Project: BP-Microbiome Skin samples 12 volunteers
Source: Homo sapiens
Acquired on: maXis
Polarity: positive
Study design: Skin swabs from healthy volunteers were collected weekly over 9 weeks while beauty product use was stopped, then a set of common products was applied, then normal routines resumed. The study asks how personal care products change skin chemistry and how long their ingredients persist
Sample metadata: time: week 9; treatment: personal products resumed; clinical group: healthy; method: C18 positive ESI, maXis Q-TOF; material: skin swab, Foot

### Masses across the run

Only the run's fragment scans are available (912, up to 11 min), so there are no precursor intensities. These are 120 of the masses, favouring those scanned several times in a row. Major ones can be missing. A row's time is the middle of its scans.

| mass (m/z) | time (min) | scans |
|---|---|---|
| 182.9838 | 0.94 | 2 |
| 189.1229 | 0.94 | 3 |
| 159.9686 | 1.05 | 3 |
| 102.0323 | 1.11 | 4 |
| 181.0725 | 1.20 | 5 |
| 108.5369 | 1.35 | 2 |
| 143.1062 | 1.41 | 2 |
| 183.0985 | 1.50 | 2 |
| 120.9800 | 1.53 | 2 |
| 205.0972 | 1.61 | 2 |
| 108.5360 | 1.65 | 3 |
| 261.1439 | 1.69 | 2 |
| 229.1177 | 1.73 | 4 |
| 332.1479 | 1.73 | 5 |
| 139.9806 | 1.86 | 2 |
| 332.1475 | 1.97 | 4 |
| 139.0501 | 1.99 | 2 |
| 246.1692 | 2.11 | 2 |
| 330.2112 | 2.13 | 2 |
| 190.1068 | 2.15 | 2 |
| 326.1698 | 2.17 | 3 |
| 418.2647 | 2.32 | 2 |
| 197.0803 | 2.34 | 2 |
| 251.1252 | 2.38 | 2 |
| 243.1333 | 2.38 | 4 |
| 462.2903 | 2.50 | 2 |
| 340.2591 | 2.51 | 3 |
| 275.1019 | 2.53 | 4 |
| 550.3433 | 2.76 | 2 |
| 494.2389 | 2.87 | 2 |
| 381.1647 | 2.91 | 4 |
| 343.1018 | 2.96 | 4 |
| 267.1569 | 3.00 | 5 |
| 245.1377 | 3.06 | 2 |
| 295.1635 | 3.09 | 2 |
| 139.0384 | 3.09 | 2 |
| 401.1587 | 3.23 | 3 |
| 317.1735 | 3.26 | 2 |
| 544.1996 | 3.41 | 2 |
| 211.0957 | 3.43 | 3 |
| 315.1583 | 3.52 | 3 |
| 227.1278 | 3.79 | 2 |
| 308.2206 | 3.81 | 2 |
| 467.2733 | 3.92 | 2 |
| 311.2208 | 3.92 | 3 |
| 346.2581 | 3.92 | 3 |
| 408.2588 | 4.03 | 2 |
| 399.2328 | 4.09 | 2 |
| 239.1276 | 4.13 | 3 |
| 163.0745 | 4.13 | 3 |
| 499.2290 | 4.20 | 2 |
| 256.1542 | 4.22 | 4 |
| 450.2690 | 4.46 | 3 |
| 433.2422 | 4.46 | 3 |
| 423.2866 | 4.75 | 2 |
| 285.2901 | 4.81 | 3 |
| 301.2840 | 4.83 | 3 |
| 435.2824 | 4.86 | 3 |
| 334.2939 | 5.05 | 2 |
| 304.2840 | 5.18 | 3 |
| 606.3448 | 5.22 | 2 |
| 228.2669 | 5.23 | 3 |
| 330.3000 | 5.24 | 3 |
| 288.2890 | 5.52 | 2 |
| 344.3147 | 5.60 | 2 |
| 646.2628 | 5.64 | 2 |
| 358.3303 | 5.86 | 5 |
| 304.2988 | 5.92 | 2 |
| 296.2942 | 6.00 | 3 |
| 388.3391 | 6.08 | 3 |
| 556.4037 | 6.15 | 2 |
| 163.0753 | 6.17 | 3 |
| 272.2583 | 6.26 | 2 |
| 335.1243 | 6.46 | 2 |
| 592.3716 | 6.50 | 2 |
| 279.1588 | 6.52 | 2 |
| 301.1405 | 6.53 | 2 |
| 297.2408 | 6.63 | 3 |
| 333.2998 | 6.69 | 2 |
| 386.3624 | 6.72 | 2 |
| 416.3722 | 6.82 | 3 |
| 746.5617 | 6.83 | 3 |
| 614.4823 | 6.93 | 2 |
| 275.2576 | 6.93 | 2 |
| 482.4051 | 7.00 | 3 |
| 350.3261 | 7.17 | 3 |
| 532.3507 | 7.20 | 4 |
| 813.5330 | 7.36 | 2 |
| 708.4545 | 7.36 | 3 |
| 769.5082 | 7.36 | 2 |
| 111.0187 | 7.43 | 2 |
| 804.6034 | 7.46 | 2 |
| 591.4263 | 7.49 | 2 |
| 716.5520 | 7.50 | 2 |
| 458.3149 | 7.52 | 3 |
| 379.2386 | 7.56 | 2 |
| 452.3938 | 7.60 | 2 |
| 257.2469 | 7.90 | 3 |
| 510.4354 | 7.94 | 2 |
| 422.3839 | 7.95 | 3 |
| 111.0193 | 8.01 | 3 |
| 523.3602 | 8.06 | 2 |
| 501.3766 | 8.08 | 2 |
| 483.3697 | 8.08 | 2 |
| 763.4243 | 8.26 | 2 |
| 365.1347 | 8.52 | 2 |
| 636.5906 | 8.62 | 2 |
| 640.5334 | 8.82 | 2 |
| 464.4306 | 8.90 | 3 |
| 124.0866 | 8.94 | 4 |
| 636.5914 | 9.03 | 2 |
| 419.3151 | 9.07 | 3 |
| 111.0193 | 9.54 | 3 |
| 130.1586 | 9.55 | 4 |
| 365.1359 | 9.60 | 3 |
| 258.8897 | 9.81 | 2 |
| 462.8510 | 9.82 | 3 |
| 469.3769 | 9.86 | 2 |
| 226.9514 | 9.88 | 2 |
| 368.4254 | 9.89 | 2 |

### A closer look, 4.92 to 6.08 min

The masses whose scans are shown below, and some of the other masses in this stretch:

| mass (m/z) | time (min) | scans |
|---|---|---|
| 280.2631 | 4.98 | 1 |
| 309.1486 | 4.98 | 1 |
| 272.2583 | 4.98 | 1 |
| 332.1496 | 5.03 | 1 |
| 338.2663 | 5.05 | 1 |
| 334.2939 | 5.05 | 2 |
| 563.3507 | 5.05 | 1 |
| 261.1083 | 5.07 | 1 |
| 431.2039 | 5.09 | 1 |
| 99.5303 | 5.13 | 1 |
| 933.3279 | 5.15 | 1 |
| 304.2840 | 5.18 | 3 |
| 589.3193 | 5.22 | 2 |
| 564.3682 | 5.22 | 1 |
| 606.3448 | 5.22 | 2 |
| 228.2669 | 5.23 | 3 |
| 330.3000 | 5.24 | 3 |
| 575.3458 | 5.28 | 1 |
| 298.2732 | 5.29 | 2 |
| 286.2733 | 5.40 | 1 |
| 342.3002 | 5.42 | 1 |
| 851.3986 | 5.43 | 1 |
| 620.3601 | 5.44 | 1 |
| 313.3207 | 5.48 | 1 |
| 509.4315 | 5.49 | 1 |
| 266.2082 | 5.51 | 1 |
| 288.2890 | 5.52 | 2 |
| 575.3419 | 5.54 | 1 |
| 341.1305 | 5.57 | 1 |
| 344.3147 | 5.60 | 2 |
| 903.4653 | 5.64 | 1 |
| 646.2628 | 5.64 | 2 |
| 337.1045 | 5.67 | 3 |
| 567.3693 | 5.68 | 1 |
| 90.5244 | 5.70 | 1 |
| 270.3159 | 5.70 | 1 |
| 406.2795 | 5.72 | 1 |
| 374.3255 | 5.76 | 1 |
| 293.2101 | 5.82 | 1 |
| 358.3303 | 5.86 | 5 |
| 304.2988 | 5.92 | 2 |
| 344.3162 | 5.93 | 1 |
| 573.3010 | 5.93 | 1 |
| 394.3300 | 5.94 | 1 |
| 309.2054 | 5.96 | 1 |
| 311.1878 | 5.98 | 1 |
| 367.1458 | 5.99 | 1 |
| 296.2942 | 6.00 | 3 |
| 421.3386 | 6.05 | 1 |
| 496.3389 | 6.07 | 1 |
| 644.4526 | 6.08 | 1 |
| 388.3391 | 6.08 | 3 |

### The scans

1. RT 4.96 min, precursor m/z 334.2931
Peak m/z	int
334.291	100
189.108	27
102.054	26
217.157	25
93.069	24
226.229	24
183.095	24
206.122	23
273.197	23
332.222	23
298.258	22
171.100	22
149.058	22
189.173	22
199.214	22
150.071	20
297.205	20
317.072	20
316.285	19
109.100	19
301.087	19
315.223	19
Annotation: By mass alone: 102.054 C4H8NO2+.

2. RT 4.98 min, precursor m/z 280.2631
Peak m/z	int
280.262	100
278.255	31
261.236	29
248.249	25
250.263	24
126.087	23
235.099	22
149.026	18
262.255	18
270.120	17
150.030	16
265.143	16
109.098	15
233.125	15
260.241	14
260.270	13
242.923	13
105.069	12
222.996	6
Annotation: Best ion formula, uncertain: C18H34NO+. A better scan would help confirm this. Much of the strong signal is not assigned to this ion.

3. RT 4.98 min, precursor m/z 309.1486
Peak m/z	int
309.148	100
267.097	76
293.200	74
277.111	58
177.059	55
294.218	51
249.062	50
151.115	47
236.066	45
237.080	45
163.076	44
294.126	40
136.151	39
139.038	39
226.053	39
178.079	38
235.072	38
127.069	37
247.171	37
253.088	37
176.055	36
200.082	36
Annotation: Best ion formula, uncertain: C20H21O3+. A better scan would help confirm this. Much of the strong signal is not assigned to this ion.

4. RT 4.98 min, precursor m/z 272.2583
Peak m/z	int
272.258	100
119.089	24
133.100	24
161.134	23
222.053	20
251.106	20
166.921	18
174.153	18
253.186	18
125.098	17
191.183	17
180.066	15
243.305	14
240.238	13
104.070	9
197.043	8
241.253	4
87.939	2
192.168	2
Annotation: Best ion formula, uncertain: C16H34NO2+. Much of the strong signal is not assigned to this ion.

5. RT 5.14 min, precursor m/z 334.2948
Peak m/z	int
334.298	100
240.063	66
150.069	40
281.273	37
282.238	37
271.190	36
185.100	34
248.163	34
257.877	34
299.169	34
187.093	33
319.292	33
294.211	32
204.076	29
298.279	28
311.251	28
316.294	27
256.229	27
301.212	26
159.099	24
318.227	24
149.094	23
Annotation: Best ion formula, uncertain: C18H40NO4+. Another ion of the same compound would help confirm this. Much of the strong signal is not assigned to this ion.

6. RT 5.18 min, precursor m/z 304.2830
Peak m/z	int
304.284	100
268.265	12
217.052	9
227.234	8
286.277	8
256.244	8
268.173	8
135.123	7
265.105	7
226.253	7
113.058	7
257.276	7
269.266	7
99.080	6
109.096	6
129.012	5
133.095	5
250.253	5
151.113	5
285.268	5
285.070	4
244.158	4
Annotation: Best ion formula, uncertain: C17H38NO3+. A better scan would help confirm this.

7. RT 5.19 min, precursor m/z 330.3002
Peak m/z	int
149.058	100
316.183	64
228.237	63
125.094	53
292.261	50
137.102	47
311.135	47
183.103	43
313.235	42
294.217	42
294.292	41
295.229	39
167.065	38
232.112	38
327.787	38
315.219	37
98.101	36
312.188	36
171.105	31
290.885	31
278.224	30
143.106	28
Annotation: Best ion formula, uncertain: C19H40NO3+. Much of the strong signal is not assigned to this ion.

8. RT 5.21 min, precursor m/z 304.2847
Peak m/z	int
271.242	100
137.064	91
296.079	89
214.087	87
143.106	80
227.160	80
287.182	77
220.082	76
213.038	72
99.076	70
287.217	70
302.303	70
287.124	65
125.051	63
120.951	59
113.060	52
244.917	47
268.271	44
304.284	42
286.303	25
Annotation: Best ion formula, uncertain: C17H38NO3+. A better scan would help confirm this. Much of the strong signal is not assigned to this ion.

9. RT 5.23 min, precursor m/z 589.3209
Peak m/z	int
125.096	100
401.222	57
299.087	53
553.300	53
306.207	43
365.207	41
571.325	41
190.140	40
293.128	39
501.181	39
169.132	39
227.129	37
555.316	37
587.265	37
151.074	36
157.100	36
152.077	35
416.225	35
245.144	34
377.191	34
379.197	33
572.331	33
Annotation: Best ion formula, uncertain: C29H49O12+. Another ion of the same compound would help confirm this. Much of the strong signal is not assigned to this ion.

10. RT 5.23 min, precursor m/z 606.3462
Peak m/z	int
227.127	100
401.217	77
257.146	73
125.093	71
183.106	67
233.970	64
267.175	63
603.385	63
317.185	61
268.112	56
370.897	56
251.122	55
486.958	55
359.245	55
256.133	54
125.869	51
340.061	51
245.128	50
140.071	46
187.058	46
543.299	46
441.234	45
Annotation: Composition C29H52NO12+; not identified further. A better scan would help confirm this. Much of the strong signal is not assigned to this ion.

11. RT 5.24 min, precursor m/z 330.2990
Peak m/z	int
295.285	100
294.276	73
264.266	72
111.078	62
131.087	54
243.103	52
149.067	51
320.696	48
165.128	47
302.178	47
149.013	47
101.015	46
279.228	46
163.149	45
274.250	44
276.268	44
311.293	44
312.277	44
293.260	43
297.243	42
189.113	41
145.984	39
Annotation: Best ion formula, uncertain: C19H40NO3+. A better scan would help confirm this. Much of the strong signal is not assigned to this ion.

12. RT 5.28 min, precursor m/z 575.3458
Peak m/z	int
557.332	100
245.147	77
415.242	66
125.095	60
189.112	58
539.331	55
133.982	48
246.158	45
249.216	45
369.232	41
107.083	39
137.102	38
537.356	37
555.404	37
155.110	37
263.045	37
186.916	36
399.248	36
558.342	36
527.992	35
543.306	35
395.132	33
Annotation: Composition C29H51O11+; not identified further. A better scan would help confirm this. Much of the strong signal is not assigned to this ion.

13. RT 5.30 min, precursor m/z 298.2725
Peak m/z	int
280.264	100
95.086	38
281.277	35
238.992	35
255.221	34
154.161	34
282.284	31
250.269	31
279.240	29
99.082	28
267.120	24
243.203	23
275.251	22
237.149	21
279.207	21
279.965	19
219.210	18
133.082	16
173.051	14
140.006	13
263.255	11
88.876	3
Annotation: Composition C18H36NO2+; not identified further. Much of the strong signal is not assigned to this ion.

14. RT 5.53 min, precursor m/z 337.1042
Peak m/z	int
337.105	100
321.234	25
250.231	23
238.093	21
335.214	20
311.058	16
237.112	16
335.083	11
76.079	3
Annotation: Best ion formula, uncertain: C18H18NaO5+. Another ion of the same compound would help confirm this.

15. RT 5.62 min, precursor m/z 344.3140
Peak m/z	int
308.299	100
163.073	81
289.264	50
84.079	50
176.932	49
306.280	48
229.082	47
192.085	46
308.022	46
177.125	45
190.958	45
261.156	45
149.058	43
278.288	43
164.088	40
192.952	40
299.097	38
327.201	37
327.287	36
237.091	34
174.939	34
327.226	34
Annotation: Best ion formula, uncertain: C20H42NO3+. A better scan would help confirm this. Much of the strong signal is not assigned to this ion.

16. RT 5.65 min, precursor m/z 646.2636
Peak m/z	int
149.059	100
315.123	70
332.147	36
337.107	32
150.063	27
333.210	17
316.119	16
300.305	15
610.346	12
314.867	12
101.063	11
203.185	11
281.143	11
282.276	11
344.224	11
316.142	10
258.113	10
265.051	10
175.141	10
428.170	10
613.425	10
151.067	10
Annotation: [2M+NH4]+ of C18H18O5; best candidate, uncertain: Diethylene glycol dibenzoate, O=C(OCCOCCOC(=O)c1ccccc1)c1ccccc1. Another ion of the same compound would help confirm this.
Annotated peaks: 149.059: C9H9O2+ | 258.113: C15H16NO3+ | 265.051: C16H9O4+ | 315.123: C18H19O5+ | 316.119: C17H18NO5+ | 316.142: C14H22NO7+ | 332.147: C18H22NO5+ | 337.107: C20H17O5+ | 344.224: C21H30NO3+ | 428.170: C23H26NO7+

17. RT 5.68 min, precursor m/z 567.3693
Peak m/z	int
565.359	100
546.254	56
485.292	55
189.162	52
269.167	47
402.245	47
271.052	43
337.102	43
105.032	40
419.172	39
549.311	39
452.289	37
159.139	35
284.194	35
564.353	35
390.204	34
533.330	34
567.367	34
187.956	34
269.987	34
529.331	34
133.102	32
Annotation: By mass alone: 133.102 C10H13+.

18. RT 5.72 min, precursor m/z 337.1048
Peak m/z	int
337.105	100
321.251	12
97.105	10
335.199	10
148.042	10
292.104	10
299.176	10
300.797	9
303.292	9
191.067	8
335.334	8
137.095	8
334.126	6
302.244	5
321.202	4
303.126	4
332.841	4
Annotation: Best ion formula, uncertain: C18H18NaO5+. Another ion of the same compound would help confirm this.

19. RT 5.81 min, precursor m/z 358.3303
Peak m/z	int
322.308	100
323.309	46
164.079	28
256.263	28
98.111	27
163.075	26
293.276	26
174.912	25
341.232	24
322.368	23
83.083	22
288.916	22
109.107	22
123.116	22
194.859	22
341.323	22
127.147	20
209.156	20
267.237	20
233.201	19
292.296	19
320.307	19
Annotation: Best ion formula, uncertain: C21H44NO3+. Much of the strong signal is not assigned to this ion.

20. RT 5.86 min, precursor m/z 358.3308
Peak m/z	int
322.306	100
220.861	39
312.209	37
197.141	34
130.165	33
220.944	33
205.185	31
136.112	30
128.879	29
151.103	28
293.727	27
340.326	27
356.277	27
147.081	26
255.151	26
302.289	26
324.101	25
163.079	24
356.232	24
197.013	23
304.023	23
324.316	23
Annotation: Best ion formula, uncertain: C21H44NO3+. Much of the strong signal is not assigned to this ion.

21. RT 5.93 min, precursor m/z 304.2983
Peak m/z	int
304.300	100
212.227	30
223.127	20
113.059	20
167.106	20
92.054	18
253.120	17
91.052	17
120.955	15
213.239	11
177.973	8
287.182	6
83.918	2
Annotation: Composition C21H38N+; not identified further. A better scan would help confirm this. Much of the strong signal is not assigned to this ion.

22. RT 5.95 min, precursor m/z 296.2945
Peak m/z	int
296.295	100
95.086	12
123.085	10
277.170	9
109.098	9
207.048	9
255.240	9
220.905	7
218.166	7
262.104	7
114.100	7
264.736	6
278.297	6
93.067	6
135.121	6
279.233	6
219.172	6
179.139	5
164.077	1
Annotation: Best ion formula, uncertain: C19H38NO+. A better scan would help confirm this.

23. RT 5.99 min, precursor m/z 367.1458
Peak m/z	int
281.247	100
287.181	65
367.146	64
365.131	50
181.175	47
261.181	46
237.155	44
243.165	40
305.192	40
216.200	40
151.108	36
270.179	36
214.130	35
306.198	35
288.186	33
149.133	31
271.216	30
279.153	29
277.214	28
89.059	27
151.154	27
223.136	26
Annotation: Mass differences fit HPO3 to 287.181. By mass alone: 149.133 C11H17+, 89.059 C4H9O2+. Often a marker: 89.059 (polyethylene glycol unit); isomers are possible.

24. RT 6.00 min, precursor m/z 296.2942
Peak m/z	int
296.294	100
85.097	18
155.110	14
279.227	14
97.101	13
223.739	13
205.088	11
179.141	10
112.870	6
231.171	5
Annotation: Best ion formula, uncertain: C19H38NO+. A better scan would help confirm this.

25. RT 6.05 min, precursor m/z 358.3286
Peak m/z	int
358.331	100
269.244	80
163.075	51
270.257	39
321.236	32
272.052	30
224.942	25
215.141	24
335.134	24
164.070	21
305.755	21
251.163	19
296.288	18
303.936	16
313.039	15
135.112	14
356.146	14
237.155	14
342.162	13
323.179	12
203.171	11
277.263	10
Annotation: Best ion formula, uncertain: C21H44NO3+. A better scan would help confirm this. Much of the strong signal is not assigned to this ion.

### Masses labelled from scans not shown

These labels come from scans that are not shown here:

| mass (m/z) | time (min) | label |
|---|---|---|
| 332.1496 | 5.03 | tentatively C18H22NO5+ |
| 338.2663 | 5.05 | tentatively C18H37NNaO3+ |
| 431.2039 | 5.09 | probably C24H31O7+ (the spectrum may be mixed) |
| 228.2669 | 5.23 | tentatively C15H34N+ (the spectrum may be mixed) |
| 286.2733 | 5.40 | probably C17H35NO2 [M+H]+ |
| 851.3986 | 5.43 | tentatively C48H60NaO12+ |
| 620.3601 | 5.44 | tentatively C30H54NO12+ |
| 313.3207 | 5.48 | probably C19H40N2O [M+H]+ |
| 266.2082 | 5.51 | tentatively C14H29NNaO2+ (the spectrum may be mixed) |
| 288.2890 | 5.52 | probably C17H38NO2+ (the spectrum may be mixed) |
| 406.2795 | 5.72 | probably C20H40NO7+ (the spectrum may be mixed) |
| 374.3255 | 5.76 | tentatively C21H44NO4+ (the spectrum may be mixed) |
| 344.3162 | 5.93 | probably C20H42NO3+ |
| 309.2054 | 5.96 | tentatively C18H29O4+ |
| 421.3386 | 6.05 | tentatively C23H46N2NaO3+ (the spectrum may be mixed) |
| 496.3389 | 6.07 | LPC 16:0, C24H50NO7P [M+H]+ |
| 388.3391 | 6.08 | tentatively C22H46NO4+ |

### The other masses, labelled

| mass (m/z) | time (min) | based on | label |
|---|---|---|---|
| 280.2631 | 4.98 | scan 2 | tentatively C18H34NO+ (the spectrum may be mixed) |
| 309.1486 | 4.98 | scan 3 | tentatively C20H21O3+ (the spectrum may be mixed) |
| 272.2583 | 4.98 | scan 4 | tentatively C16H34NO2+ (the spectrum may be mixed) |
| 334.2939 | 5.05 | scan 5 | tentatively C18H40NO4+ (the spectrum may be mixed) |
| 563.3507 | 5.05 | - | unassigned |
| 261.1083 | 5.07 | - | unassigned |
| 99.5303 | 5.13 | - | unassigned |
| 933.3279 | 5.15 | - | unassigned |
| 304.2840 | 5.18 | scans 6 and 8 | tentatively C17H38NO3+ |
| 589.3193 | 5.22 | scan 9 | tentatively C29H49O12+ (the spectrum may be mixed) |
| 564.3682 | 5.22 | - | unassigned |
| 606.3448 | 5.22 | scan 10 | probably C29H52NO12+ (the spectrum may be mixed) |
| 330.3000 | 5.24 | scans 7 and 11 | tentatively C19H40NO3+ (the spectrum may be mixed) |
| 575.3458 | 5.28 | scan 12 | probably C29H51O11+ (the spectrum may be mixed) |
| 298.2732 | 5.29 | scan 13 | probably C18H36NO2+ (the spectrum may be mixed) |
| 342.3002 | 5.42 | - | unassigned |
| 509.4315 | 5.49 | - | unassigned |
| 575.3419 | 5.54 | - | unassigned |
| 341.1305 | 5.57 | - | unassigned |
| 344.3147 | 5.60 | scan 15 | tentatively C20H42NO3+ (the spectrum may be mixed) |
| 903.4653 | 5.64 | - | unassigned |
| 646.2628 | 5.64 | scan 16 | tentatively Diethylene glycol dibenzoate, C18H18O5 [2M+NH4]+, usually a lab contaminant |
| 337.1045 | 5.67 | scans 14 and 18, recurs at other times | tentatively C18H18NaO5+ (perhaps background, or a peak's tail) |
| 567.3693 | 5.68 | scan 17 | unassigned |
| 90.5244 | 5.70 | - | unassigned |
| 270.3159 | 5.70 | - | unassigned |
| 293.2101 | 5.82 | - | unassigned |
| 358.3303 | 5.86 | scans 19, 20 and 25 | tentatively C21H44NO3+ (the spectrum may be mixed) |
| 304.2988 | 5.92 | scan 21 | probably C21H38N+ (the spectrum may be mixed) |
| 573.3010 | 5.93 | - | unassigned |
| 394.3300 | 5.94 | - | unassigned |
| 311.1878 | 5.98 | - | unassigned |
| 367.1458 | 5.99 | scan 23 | unassigned |
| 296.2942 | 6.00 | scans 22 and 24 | tentatively C19H38NO+ |
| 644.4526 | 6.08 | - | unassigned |